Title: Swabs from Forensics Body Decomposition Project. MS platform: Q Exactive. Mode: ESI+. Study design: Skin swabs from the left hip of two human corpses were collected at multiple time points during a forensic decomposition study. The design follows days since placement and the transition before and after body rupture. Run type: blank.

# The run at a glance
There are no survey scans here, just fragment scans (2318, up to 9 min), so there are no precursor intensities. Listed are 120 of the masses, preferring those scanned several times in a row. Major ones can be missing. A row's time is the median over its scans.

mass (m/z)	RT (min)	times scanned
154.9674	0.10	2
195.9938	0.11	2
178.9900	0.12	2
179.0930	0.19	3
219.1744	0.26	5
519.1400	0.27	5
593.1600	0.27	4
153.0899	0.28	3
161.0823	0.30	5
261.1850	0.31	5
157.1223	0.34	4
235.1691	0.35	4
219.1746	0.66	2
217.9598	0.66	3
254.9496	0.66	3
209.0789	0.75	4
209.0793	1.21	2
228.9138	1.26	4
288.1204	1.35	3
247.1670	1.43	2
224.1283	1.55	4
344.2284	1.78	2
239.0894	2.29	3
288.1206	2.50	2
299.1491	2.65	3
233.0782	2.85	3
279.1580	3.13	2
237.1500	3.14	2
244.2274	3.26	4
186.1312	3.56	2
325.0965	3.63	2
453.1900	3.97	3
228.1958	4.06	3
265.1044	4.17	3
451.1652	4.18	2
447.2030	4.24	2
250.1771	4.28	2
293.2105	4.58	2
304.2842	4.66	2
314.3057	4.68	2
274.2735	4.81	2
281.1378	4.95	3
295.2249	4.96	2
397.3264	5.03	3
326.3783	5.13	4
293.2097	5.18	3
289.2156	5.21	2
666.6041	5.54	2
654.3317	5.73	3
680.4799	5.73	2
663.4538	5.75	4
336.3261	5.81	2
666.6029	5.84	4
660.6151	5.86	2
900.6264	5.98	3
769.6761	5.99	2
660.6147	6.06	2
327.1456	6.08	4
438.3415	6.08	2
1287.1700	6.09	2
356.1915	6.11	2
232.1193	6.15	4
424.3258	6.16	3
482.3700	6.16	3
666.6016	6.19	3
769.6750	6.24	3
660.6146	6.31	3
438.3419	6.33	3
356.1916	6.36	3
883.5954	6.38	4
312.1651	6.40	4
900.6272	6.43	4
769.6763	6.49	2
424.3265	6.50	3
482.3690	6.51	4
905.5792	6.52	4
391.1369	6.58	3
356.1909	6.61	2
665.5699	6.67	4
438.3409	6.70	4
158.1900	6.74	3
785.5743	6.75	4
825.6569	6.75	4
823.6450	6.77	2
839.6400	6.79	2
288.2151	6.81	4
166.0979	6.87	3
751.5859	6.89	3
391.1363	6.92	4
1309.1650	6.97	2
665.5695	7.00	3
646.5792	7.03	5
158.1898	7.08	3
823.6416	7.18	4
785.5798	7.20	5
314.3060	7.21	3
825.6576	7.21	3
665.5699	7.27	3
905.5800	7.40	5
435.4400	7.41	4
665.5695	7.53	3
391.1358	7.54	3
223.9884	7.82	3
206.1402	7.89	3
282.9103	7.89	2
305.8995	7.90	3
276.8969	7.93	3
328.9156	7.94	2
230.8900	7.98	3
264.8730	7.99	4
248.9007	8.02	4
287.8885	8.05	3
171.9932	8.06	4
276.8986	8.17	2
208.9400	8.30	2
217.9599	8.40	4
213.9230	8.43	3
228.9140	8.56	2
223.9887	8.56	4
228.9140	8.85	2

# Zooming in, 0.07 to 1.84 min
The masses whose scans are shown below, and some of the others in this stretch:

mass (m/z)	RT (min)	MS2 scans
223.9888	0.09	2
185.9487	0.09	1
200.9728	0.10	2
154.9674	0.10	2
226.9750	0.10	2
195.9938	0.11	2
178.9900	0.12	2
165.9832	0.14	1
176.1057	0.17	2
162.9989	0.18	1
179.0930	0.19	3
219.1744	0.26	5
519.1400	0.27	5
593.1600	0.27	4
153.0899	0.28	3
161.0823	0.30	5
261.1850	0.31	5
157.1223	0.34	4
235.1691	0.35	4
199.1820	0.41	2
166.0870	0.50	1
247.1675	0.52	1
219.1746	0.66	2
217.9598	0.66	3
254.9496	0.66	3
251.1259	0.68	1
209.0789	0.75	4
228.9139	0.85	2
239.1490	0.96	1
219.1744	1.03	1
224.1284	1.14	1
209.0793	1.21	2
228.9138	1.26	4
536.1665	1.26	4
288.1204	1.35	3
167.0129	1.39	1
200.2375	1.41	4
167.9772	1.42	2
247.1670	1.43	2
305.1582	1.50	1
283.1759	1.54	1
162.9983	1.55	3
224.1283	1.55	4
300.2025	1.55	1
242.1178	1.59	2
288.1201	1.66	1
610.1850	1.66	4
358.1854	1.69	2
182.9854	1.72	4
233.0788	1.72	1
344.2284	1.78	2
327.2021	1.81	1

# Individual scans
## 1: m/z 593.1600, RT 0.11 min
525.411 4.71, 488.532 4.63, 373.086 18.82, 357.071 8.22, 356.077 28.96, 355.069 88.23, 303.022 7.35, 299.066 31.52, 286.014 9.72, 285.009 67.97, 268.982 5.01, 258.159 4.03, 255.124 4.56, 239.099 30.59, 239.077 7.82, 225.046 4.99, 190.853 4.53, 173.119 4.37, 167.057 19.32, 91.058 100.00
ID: Likely siloxane background ion.

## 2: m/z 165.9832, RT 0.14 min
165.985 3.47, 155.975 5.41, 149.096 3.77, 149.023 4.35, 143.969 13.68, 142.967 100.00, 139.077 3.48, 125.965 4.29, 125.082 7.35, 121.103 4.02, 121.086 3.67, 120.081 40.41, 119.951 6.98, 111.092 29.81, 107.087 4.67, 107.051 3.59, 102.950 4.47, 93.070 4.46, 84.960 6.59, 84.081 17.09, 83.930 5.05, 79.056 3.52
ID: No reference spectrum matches. Formula: undetermined.

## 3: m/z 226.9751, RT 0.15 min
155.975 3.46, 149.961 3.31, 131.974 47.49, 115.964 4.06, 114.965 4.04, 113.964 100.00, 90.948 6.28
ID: Likely inorganic or metal-containing ion.

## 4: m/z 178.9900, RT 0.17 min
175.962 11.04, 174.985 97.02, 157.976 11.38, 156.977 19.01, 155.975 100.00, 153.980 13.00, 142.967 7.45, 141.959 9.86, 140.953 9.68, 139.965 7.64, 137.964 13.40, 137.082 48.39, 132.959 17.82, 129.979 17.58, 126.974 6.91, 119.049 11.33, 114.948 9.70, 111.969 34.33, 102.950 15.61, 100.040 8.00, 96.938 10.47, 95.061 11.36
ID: Likely inorganic or metal-containing ion.

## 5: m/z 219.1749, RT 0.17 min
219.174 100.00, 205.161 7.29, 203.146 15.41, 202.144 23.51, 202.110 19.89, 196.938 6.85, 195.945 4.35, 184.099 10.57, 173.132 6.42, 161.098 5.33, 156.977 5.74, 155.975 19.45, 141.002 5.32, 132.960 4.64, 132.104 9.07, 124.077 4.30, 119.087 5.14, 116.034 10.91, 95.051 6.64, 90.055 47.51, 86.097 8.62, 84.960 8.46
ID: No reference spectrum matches. Formula: undetermined.

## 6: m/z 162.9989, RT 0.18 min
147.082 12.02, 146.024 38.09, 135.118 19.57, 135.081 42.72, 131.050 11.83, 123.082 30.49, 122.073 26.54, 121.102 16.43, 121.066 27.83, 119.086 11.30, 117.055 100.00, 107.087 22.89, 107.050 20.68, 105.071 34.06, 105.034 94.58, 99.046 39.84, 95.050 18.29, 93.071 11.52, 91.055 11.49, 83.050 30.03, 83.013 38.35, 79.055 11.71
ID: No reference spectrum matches. Formula: undetermined. Low-mass fragments fit 83.013 C4H3O2+.

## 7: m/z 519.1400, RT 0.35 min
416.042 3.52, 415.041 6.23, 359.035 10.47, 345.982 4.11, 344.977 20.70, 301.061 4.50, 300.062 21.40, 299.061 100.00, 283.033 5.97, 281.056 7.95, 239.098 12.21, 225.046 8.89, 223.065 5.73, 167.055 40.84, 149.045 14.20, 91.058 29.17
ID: Likely siloxane background ion.

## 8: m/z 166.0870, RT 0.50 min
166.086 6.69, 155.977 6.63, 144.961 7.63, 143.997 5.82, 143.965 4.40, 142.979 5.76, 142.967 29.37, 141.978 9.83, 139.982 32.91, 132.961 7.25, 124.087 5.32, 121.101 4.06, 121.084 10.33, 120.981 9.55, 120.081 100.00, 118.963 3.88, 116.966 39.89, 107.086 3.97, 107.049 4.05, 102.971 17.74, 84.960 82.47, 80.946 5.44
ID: Assigned ions: 120.081 C8H10N+, 107.049 C7H7O+. [M+H]+ of C9H11NO2, probably Phenylalanine, NC(Cc1ccccc1)C(=O)O. Some main peaks are unassigned, so the spectrum may be mixed.

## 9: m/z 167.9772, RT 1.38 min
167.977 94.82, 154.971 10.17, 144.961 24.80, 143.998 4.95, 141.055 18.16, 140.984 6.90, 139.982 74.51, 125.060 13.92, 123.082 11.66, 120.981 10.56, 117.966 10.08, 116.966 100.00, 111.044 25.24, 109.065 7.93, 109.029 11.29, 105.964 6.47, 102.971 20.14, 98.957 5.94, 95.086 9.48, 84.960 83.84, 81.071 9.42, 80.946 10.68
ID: Likely inorganic or metal-containing ion.

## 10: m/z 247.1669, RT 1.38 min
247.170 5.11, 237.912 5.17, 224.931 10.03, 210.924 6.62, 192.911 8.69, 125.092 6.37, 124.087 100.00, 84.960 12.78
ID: Best ion formula, uncertain: C12H19N6+.

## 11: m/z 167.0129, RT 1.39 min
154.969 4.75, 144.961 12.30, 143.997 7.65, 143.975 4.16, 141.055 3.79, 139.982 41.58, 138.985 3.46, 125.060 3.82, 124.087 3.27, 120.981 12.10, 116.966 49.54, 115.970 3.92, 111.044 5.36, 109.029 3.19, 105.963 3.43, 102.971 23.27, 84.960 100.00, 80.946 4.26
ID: Likely inorganic or metal-containing ion.

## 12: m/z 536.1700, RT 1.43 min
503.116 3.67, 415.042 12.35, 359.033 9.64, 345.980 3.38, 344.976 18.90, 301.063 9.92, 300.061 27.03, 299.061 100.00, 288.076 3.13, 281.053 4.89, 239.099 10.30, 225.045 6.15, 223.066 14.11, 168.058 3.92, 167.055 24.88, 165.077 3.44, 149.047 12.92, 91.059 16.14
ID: Likely siloxane background ion.

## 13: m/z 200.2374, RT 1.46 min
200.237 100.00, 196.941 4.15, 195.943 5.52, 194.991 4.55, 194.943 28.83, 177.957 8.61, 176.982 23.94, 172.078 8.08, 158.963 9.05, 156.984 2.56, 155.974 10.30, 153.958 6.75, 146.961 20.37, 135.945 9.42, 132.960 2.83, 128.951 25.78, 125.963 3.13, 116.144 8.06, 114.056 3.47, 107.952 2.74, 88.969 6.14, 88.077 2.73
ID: Likely inorganic or metal-containing ion.

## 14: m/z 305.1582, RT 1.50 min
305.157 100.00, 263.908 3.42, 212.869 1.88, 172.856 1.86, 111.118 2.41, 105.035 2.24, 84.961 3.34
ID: The ion is C12H26NaO7+. Another ion of the same compound would help confirm this.

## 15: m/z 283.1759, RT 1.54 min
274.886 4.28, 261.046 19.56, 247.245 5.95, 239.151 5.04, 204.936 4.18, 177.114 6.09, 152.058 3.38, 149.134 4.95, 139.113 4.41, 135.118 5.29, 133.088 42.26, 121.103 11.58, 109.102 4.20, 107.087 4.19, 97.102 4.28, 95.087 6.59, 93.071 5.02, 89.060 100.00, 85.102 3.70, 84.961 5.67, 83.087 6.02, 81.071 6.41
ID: Fragments: 95.087 C7H11+, 89.060 C4H9O2+, 83.087 C6H11+, 81.071 C6H9+. Tentatively Hexaethylene glycol, OCCOCCOCCOCCOCCOCCO (C12H26O7, [M+H]+). Class: Organooxygen compounds.
Possible structures for C12H26O7 [M+H]+ (probability): 0.58 Hexaethylene glycol, OCCOCCOCCOCCOCCOCCO | 0.42 not listed

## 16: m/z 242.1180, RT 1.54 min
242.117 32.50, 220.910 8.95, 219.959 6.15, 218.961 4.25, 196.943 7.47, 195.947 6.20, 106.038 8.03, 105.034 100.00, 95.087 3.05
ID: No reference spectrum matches. Tentative formulas, best first: C15H16NO2+, score 0.81. If right, neutral C15H15NO2, [M+H]+.

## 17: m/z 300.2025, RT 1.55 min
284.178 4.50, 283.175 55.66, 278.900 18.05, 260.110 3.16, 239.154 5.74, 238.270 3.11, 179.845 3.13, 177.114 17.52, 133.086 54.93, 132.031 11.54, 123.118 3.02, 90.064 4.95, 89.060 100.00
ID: Comes out with scan 15, and together they fit one molecule, C12H26O7, as [M+H]+ there and [M+NH4]+ here. The ion is then C12H30NO7+.

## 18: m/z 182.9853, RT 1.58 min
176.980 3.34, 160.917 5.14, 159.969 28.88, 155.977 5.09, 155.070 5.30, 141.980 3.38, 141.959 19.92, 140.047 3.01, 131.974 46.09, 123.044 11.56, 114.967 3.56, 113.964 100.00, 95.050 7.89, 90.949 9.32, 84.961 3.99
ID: Likely inorganic or metal-containing ion.

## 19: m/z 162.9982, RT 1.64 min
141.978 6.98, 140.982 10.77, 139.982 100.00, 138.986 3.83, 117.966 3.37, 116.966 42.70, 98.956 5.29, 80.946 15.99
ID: Likely inorganic or metal-containing ion.

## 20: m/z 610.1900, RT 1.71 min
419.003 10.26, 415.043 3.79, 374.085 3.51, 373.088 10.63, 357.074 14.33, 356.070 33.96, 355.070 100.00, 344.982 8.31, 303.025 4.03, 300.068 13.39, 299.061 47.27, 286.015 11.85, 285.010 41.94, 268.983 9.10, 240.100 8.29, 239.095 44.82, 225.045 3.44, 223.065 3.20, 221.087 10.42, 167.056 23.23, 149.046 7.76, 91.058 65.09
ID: Likely siloxane background ion.

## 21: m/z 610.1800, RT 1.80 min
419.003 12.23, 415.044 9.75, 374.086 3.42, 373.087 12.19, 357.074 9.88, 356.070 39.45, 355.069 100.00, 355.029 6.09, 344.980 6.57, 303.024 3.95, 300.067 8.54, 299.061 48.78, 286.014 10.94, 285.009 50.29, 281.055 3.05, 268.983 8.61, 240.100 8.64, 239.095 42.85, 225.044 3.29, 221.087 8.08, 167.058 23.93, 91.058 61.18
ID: Likely siloxane background ion.

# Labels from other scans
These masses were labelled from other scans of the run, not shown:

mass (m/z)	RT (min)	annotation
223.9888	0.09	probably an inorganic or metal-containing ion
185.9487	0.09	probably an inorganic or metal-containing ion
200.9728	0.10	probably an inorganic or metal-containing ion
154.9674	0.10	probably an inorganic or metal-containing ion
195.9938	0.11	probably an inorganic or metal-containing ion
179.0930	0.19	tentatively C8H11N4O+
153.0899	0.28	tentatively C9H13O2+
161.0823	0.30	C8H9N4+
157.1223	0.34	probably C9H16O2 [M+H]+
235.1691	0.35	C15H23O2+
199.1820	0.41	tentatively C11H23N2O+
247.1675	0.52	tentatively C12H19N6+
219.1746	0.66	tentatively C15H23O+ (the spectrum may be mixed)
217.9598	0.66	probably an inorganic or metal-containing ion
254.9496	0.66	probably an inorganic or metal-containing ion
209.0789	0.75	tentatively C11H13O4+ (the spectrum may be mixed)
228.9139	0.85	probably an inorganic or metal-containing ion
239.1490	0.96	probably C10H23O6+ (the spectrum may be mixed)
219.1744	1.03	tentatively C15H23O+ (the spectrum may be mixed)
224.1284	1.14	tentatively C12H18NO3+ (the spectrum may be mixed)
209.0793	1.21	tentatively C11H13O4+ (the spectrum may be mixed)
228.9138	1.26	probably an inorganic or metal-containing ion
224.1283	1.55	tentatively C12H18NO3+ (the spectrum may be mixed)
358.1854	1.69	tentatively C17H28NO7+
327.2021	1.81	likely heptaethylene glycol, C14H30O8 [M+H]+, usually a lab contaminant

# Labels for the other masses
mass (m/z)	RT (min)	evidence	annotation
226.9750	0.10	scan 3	probably an inorganic or metal-containing ion
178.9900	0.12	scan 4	probably an inorganic or metal-containing ion
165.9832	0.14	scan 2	unassigned
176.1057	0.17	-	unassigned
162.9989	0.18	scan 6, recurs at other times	unassigned (perhaps background, or a peak's tail)
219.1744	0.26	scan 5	unassigned
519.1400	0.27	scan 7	probably a siloxane background ion
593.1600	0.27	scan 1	probably a siloxane background ion
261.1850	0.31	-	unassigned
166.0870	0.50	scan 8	likely Phenylalanine, C9H11NO2 [M+H]+ (the spectrum may be mixed)
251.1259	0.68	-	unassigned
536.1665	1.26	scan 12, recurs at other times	probably a siloxane background ion (perhaps background, or a peak's tail)
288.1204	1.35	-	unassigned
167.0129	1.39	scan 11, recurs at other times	probably an inorganic or metal-containing ion (perhaps background, or a peak's tail)
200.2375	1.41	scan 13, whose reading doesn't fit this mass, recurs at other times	unassigned (perhaps background, or a peak's tail)
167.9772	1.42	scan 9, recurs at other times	probably an inorganic or metal-containing ion (perhaps background, or a peak's tail)
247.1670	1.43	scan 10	tentatively C12H19N6+
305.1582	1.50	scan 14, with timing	probably [M+Na]+ of the molecule that gives 283.1759 (tentatively Hexaethylene glycol), usually a lab contaminant
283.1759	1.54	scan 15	tentatively Hexaethylene glycol, C12H26O7 [M+H]+, usually a lab contaminant
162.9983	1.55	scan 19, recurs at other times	probably an inorganic or metal-containing ion (perhaps background, or a peak's tail)
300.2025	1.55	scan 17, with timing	probably [M+NH4]+ of the molecule that gives 283.1759 (tentatively Hexaethylene glycol), usually a lab contaminant
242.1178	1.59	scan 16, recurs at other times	unassigned (perhaps background, or a peak's tail)
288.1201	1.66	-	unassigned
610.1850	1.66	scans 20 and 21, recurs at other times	probably a siloxane background ion (perhaps background, or a peak's tail)
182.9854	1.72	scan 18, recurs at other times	probably an inorganic or metal-containing ion (perhaps background, or a peak's tail)
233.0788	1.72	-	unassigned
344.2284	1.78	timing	probably [M+NH4]+ of the molecule that gives 327.2021 (likely heptaethylene glycol), usually a lab contaminant

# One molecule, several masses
- At 1.54 min, 3 masses probably come from one molecule, tentatively Hexaethylene glycol (C12H26O7), usually a lab contaminant: 283.1759 [M+H]+, 305.1582 [M+Na]+ and 300.2025 [M+NH4]+.
- At 1.81 min, 2 masses probably come from one molecule, likely heptaethylene glycol (C14H30O8), usually a lab contaminant: 327.2021 [M+H]+ and 344.2284 [M+NH4]+.